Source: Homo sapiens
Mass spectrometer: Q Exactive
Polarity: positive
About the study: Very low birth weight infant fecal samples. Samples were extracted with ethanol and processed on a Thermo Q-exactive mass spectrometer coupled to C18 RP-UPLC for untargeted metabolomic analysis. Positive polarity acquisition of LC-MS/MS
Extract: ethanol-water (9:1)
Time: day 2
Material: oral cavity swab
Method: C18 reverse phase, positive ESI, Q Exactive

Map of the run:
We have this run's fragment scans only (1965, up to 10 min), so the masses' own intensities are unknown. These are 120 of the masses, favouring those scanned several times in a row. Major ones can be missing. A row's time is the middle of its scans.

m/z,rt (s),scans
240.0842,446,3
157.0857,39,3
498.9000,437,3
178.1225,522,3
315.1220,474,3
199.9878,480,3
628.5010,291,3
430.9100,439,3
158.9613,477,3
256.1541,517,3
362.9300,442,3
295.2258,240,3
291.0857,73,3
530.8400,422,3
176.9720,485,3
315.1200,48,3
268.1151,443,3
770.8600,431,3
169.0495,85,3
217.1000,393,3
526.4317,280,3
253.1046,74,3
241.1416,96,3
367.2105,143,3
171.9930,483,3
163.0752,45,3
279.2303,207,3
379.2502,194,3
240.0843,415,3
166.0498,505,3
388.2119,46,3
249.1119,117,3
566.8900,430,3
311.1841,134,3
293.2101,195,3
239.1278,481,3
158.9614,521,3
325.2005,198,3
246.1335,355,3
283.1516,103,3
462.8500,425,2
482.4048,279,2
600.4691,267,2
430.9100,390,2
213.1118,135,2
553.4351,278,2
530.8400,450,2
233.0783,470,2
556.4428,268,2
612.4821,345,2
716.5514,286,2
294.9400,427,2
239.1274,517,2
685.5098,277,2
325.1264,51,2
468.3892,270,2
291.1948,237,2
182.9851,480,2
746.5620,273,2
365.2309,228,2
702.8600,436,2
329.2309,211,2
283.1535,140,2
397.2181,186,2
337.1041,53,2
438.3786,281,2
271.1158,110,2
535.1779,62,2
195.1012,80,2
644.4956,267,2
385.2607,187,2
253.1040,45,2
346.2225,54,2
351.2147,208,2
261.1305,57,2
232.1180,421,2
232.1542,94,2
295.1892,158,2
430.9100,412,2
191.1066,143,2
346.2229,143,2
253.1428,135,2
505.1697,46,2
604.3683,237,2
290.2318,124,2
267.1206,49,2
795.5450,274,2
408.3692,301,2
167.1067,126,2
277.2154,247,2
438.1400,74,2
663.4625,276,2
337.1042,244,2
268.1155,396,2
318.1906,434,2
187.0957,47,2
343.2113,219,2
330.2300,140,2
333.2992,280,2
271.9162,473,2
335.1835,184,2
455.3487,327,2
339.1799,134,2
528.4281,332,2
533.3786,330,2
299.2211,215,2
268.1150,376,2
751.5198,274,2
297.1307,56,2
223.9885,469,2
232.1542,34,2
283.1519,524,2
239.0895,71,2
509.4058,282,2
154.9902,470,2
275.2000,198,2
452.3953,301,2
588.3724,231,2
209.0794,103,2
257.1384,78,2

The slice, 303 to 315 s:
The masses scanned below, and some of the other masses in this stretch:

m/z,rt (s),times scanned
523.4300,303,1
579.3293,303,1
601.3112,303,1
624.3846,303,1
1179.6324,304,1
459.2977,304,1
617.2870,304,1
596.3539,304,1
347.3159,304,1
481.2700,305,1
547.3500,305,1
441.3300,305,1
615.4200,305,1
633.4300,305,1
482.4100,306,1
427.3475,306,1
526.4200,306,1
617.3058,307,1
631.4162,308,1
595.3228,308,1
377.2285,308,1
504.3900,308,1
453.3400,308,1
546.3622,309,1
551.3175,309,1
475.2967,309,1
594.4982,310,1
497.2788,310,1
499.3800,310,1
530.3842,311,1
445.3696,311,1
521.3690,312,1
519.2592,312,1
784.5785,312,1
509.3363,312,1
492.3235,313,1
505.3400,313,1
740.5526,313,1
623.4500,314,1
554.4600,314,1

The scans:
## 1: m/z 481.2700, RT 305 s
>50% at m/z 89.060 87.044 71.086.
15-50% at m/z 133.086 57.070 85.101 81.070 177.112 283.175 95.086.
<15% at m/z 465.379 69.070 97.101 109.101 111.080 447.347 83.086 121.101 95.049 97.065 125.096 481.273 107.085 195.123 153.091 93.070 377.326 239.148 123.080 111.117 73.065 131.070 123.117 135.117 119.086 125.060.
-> Small ions: 135.117 C10H15+, 123.117 C9H15+, 119.086 C9H11+, 111.117 C8H15+, 109.101 C8H13+, 107.085 C8H11+, 97.101 C7H13+, 95.086 C7H11+, 93.070 C7H9+, 89.060 C4H9O2+, 87.044 C4H7O2+, 85.101 C6H13+, 83.086 C6H11+, 81.070 C6H9+, 71.086 C5H11+, 69.070 C5H9+, 57.070 C4H9+.

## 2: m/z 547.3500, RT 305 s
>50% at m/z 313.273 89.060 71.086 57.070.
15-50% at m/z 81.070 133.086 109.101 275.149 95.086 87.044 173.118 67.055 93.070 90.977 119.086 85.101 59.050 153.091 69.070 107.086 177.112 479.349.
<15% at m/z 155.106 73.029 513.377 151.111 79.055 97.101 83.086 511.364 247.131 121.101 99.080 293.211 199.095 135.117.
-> Candidate ion formulas, none certain: C28H51O10+ 0.20; C27H52N2O7P+ 0.13. Small ions: 135.117 C10H15+, 119.086 C9H11+, 109.101 C8H13+, 107.086 C8H11+, 97.101 C7H13+, 95.086 C7H11+, 93.070 C7H9+, 89.060 C4H9O2+, 87.044 C4H7O2+, 85.101 C6H13+, 83.086 C6H11+, 81.070 C6H9+, 79.055 C6H7+, 73.029 C3H5O2+, 71.086 C5H11+, 69.070 C5H9+, 67.055 C5H7+, 59.050 C3H7O+, 57.070 C4H9+.

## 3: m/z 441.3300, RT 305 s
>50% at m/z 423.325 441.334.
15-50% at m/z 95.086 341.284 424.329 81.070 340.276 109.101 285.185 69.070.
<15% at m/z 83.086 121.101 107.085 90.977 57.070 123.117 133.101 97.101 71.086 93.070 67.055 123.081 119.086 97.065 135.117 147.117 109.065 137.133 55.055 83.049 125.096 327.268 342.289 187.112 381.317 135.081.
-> Small ions: 147.117 C11H15+, 137.133 C10H17+, 135.117 C10H15+, 123.117 C9H15+, 119.086 C9H11+, 109.101 C8H13+, 107.085 C8H11+, 97.101 C7H13+, 95.086 C7H11+, 93.070 C7H9+, 83.086 C6H11+, 81.070 C6H9+, 71.086 C5H11+, 69.070 C5H9+, 67.055 C5H7+, 57.070 C4H9+, 55.055 C4H7+.

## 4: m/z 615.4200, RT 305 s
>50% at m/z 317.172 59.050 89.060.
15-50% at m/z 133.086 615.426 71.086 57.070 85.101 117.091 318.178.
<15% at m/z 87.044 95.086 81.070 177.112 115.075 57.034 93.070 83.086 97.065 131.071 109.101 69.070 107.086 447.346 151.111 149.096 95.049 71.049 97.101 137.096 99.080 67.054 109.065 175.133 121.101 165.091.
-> C35H60NaO7+; most likely C35H60O7 as [M+Na]+. No structure assigned. Confidence 0.76.
Peak assignments: 57.034 C3H5O+; 57.070 C4H9+; 59.050 C3H7O+; 69.070 C5H9+; 71.086 C5H11+; 81.070 C6H9+; 83.086 C6H11+; 85.101 C6H13+; 87.044 C4H7O2+; 93.070 C7H9+; 95.049 C6H7O+; 95.086 C7H11+; 97.065 C6H9O+; 107.086 C8H11+; 109.101 C8H13+; 115.075 C6H11O2+; 117.091 C6H13O2+; 131.071 C6H11O3+; 151.111 C10H15O+; 317.172 C17H26NaO4+; 615.426 C35H60NaO7+ precursor

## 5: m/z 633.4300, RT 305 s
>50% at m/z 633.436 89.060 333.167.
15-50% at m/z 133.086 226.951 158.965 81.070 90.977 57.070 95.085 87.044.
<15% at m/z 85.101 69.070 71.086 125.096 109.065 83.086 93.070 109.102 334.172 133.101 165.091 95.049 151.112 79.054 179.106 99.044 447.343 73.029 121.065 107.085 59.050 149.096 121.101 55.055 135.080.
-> Small ions: 109.102 C8H13+, 107.085 C8H11+, 95.085 C7H11+, 93.070 C7H9+, 89.060 C4H9O2+, 87.044 C4H7O2+, 85.101 C6H13+, 83.086 C6H11+, 81.070 C6H9+, 79.054 C6H7+, 73.029 C3H5O2+, 71.086 C5H11+, 69.070 C5H9+, 59.050 C3H7O+, 57.070 C4H9+, 55.055 C4H7+.

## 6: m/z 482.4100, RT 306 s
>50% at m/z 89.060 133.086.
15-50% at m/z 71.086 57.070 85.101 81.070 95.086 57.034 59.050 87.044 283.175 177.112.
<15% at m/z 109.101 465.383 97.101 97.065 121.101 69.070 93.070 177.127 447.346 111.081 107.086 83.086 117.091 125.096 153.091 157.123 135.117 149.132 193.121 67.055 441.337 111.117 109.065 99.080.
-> Precursor loses NH3 to 465.383. Small ions: 149.132 C11H17+, 135.117 C10H15+, 111.117 C8H15+, 109.101 C8H13+, 107.086 C8H11+, 97.101 C7H13+, 95.086 C7H11+, 93.070 C7H9+, 89.060 C4H9O2+, 87.044 C4H7O2+, 85.101 C6H13+, 83.086 C6H11+, 81.070 C6H9+, 71.086 C5H11+, 69.070 C5H9+, 67.055 C5H7+, 59.050 C3H7O+, 57.070 C4H9+, 57.034 C3H5O+.

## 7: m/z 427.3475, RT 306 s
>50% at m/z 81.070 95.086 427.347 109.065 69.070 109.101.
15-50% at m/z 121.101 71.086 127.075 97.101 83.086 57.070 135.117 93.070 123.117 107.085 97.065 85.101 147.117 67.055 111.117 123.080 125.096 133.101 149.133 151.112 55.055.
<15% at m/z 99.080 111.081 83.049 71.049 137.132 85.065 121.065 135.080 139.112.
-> Small ions: 149.133 C11H17+, 147.117 C11H15+, 137.132 C10H17+, 135.117 C10H15+, 123.117 C9H15+, 111.117 C8H15+, 109.101 C8H13+, 107.085 C8H11+, 97.101 C7H13+, 95.086 C7H11+, 93.070 C7H9+, 85.101 C6H13+, 83.086 C6H11+, 81.070 C6H9+, 71.086 C5H11+, 69.070 C5H9+, 67.055 C5H7+, 57.070 C4H9+, 55.055 C4H7+.

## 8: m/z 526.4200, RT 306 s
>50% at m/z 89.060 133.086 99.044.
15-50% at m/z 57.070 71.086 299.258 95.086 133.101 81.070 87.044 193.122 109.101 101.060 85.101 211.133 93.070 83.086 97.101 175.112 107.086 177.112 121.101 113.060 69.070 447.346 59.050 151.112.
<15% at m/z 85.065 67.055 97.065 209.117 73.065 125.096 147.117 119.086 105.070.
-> Small ions: 147.117 C11H15+, 119.086 C9H11+, 109.101 C8H13+, 107.086 C8H11+, 105.070 C8H9+, 97.101 C7H13+, 95.086 C7H11+, 93.070 C7H9+, 89.060 C4H9O2+, 87.044 C4H7O2+, 85.101 C6H13+, 83.086 C6H11+, 81.070 C6H9+, 71.086 C5H11+, 69.070 C5H9+, 67.055 C5H7+, 59.050 C3H7O+, 57.070 C4H9+.

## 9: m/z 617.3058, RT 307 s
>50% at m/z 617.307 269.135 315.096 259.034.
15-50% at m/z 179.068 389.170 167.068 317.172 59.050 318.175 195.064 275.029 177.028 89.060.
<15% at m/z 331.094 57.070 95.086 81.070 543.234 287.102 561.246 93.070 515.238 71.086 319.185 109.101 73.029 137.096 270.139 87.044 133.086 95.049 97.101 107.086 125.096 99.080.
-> Precursor loses C4H8 to 561.246. Small ions: 109.101 C8H13+, 107.086 C8H11+, 97.101 C7H13+, 95.086 C7H11+, 93.070 C7H9+, 89.060 C4H9O2+, 87.044 C4H7O2+, 81.070 C6H9+, 73.029 C3H5O2+, 71.086 C5H11+, 59.050 C3H7O+, 57.070 C4H9+.

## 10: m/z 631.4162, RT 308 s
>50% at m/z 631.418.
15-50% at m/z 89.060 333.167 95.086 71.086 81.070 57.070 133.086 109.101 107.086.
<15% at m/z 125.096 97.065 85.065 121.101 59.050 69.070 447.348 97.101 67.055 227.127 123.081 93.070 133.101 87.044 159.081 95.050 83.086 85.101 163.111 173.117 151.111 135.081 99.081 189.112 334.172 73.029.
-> Candidate ion formulas, none certain: C37H59O8+ 0.08. Small ions: 109.101 C8H13+, 107.086 C8H11+, 97.101 C7H13+, 95.086 C7H11+, 93.070 C7H9+, 89.060 C4H9O2+, 87.044 C4H7O2+, 85.101 C6H13+, 83.086 C6H11+, 81.070 C6H9+, 73.029 C3H5O2+, 71.086 C5H11+, 69.070 C5H9+, 67.055 C5H7+, 59.050 C3H7O+, 57.070 C4H9+.

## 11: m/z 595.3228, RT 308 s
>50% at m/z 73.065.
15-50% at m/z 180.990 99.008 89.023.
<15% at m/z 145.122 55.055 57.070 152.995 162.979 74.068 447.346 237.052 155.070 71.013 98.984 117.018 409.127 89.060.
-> Candidate ion formulas, none certain: C28H52O11P+ 0.13. Small ions: 99.008 C4H3O3+, 89.023 C3H5O3+, 57.070 C4H9+, 55.055 C4H7+.

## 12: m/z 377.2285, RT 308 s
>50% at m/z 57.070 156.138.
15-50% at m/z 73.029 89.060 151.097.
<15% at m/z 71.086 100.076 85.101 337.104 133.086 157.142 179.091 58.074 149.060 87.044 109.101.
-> Candidate ion formulas, none certain: C17H33N2O7+ 0.10. Small ions: 89.060 C4H9O2+, 85.101 C6H13+, 73.029 C3H5O2+, 71.086 C5H11+, 57.070 C4H9+.

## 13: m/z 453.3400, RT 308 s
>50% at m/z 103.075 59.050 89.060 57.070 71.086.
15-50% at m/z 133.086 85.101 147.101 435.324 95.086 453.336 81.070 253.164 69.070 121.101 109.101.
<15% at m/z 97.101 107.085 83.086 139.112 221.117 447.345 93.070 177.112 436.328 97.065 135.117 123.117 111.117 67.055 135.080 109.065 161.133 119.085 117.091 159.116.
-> Candidate ion formulas, none certain: C23H49O8+ 0.11. Small ions: 161.133 C12H17+, 135.117 C10H15+, 123.117 C9H15+, 111.117 C8H15+, 109.101 C8H13+, 107.085 C8H11+, 97.101 C7H13+, 95.086 C7H11+, 93.070 C7H9+, 89.060 C4H9O2+, 85.101 C6H13+, 83.086 C6H11+, 81.070 C6H9+, 71.086 C5H11+, 69.070 C5H9+, 67.055 C5H7+, 59.050 C3H7O+, 57.070 C4H9+.

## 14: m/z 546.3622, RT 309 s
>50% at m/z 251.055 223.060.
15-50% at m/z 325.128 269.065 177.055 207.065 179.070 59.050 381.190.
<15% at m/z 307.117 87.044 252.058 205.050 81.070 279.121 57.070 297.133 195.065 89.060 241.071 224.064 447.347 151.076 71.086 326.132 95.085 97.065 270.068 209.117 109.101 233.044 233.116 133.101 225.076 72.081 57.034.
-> C28H52NO9+; most likely C28H48O9 as [M+NH4]+. No structure assigned. Confidence 0.87.
Peak assignments: 57.070 C4H9+; 59.050 C3H7O+; 71.086 C5H11+; 81.070 C6H9+; 87.044 C4H7O2+; 89.060 C4H9O2+; 95.085 C7H11+; 97.065 C6H9O+; 109.101 C8H13+; 151.076 C9H11O2+; 177.055 C10H9O3+; 179.070 C10H11O3+; 195.065 C10H11O4+; 205.050 C11H9O4+; 207.065 C11H11O4+; 209.117 C12H17O3+; 223.060 C11H11O5+; 233.044 C12H9O5+; 233.116 C14H17O3+; 241.071 C11H13O6+; 251.055 C12H11O6+; 269.065 C12H13O7+; 279.121 C15H19O5+; 297.133 C15H21O6+

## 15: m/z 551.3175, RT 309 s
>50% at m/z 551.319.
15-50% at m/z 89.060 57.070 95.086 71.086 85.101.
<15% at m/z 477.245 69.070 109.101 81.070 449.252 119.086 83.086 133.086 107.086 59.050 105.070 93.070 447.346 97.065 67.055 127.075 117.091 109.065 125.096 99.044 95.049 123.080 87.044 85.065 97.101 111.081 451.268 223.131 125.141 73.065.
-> Appears at about the same time as scan 14, and together they fit one molecule, C28H48O9, as [M+NH4]+ there and [M+Na]+ here. So this ion is probably C28H48NaO9+.
Peak assignments: 57.070 C4H9+; 59.050 C3H7O+; 67.055 C5H7+; 69.070 C5H9+; 71.086 C5H11+; 73.065 C4H9O+; 81.070 C6H9+; 83.086 C6H11+; 85.065 C5H9O+; 85.101 C6H13+; 87.044 C4H7O2+; 89.060 C4H9O2+; 93.070 C7H9+; 95.049 C6H7O+; 95.086 C7H11+; 97.065 C6H9O+; 97.101 C7H13+; 99.044 C5H7O2+; 105.070 C8H9+; 107.086 C8H11+; 109.065 C7H9O+; 109.101 C8H13+; 111.081 C7H11O+; 117.091 C6H13O2+; 119.086 C9H11+; 127.075 C7H11O2+; 477.245 C24H38NaO8+; 551.319 C28H48NaO9+ precursor

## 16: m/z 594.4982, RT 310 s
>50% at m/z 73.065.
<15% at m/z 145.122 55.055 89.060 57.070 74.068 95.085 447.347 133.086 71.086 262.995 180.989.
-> Best ion formula, uncertain: C32H68NO8+. Confidence 0.52.
Peak assignments: 55.055 C4H7+; 73.065 C4H9O+; 145.122 C8H17O2+
Ranked candidates for C32H64O8 [M+NH4]+: 1,6,11,16,21,26,31,36-octaoxacyclotetracontane, C1CCOCCCCOCCCCOCCCCOCCCCOCCCCOCCCCOCCCCOC1 (32%); none of these (68%)

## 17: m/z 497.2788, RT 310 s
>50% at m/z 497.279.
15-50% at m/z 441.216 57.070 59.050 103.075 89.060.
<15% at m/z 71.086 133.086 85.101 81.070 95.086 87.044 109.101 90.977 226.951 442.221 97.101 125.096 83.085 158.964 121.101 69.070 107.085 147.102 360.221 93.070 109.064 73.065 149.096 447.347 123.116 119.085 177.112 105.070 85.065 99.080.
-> C28H43NaO4P+; most likely C28H43O4P as [M+Na]+. No structure assigned. Confidence 0.84. Likely class: Organic phosphoric acids and derivatives. Another ion of the same compound would help confirm this.
Peak assignments: 57.070 C4H9+; 59.050 C3H7O+; 69.070 C5H9+; 71.086 C5H11+; 73.065 C4H9O+; 81.070 C6H9+; 83.085 C6H11+; 85.065 C5H9O+; 85.101 C6H13+; 93.070 C7H9+; 95.086 C7H11+; 97.101 C7H13+; 99.080 C6H11O+; 105.070 C8H9+; 107.085 C8H11+; 109.064 C7H9O+; 109.101 C8H13+; 119.085 C9H11+; 123.116 C9H15+; 441.216 C24H35NaO4P+; 497.279 C28H43NaO4P+ precursor

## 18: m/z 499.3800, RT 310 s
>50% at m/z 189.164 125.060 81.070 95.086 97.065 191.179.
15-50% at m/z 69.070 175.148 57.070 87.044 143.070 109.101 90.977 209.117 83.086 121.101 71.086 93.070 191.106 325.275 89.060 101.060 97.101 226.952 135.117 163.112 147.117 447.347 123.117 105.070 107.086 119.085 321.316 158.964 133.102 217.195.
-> Best ion formula, uncertain: C32H51O4+. Confidence 0.59.
Peak assignments: 57.070 C4H9+; 69.070 C5H9+; 71.086 C5H11+; 81.070 C6H9+; 83.086 C6H11+; 87.044 C4H7O2+; 93.070 C7H9+; 95.086 C7H11+; 97.065 C6H9O+; 97.101 C7H13+; 101.060 C5H9O2+; 105.070 C8H9+; 107.086 C8H11+; 109.101 C8H13+; 119.085 C9H11+; 123.117 C9H15+; 125.060 C7H9O2+; 135.117 C10H15+; 143.070 C7H11O3+; 147.117 C11H15+; 163.112 C11H15O+; 175.148 C13H19+; 189.164 C14H21+; 191.106 C12H15O2+; 191.179 C14H23+; 209.117 C12H17O3+; 217.195 C16H25+; 321.316 C22H41O+; 325.275 C20H37O3+; 447.347 C28H47O4+

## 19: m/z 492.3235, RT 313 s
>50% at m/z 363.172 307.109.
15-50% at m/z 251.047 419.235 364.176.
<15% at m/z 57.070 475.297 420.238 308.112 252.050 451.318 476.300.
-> Elutes with scan 17, and together they fit one molecule, C28H43O4P, as [M+Na]+ there and [M+NH4]+ here. [M+NH4]+ of C28H43O4P; best candidate, uncertain: bis(2,4-ditert-butylphenyl) hydrogen phosphate, CC(C)(C)c1ccc(OP(=O)(O)Oc2ccc(C(C)(C)C)cc2C(C)(C)C)c(C(C)(C)C)c1. Confidence 0.64. Likely class: Organic phosphoric acids and derivatives.
Peak assignments: 57.070 C4H9+; 251.047 C12H12O4P+; 307.109 C16H20O4P+; 363.172 C20H28O4P+; 419.235 C24H36O4P+; 475.297 C28H44O4P+
Ranked candidates for C28H43O4P [M+NH4]+: bis(2,4-ditert-butylphenyl) hydrogen phosphate, CC(C)(C)c1ccc(OP(=O)(O)Oc2ccc(C(C)(C)C)cc2C(C)(C)C)c(C(C)(C)C)c1 (64%); bis(2,6-ditert-butylphenyl) hydrogen phosphate, CC(C)(C)c1cccc(C(C)(C)C)c1OP(=O)(O)Oc1c(C(C)(C)C)cccc1C(C)(C)C (4%); bis(3,5-ditert-butylphenyl) hydrogen phosphate, CC(C)(C)c1cc(OP(=O)(O)Oc2cc(C(C)(C)C)cc(C(C)(C)C)c2)cc(C(C)(C)C)c1 (3%); none of these (29%)

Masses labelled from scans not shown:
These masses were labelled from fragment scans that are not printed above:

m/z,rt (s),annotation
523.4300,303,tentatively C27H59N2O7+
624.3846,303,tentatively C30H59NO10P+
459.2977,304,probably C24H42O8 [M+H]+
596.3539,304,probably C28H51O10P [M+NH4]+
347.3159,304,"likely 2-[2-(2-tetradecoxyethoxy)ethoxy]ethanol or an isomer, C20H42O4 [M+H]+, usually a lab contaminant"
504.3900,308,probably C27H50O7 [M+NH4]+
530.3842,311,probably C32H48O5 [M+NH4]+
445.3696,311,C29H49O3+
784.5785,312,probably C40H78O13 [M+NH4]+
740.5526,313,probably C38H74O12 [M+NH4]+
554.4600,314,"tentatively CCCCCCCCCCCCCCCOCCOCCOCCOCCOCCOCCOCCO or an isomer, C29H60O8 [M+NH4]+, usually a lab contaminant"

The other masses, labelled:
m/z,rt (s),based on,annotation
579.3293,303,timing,probably [M+H]+ of the molecule that gives 596.3539 (C28H51O10P)
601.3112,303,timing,probably [M+Na]+ of the molecule that gives 596.3539 (C28H51O10P)
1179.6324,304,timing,probably [2M+Na]+ of the molecule that gives 596.3539 (C28H51O10P)
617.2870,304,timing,probably [M+K]+ of the molecule that gives 596.3539 (C28H51O10P)
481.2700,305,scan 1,not assigned
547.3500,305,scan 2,not assigned
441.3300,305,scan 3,not assigned
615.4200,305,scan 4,probably C35H60O7 [M+Na]+
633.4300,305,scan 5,not assigned
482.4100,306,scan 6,not assigned
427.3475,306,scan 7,not assigned
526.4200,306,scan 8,not assigned
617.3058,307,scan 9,not assigned
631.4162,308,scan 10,not assigned
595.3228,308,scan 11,not assigned
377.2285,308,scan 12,not assigned
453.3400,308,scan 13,not assigned
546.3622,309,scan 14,probably C28H48O9 [M+NH4]+
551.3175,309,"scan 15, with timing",probably [M+Na]+ of the molecule that gives 546.3622 (C28H48O9)
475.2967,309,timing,"probably [M+H]+ of the molecule that gives 492.3235 (C28H43O4P), usually a lab contaminant"
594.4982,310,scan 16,tentatively C32H68NO8+
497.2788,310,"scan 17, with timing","probably [M+Na]+ of the molecule that gives 492.3235 (C28H43O4P), usually a lab contaminant"
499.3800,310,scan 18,tentatively C32H51O4+
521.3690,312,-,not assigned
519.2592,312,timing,"probably [M+2Na-H]+ of the molecule that gives 492.3235 (C28H43O4P), usually a lab contaminant"
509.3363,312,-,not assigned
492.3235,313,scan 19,"tentatively bis(2,4-ditert-butylphenyl) hydrogen phosphate, C28H43O4P [M+NH4]+, usually a lab contaminant"
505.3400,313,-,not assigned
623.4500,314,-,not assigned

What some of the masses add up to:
- At 304 s, 5 masses probably come from one molecule, C28H51O10P: 596.3539 [M+NH4]+, 579.3293 [M+H]+, 601.3112 [M+Na]+, 617.2870 [M+K]+ and 1179.6324 [2M+Na]+.
- At 309 s, 2 masses probably come from one molecule, C28H48O9: 546.3622 [M+NH4]+ and 551.3175 [M+Na]+.
- At 313 s, 4 masses probably come from one molecule, tentatively bis(2,4-ditert-butylphenyl) hydrogen phosphate (C28H43O4P), usually a lab contaminant: 492.3235 [M+NH4]+, 475.2967 [M+H]+, 497.2788 [M+Na]+ and 519.2592 [M+2Na-H]+.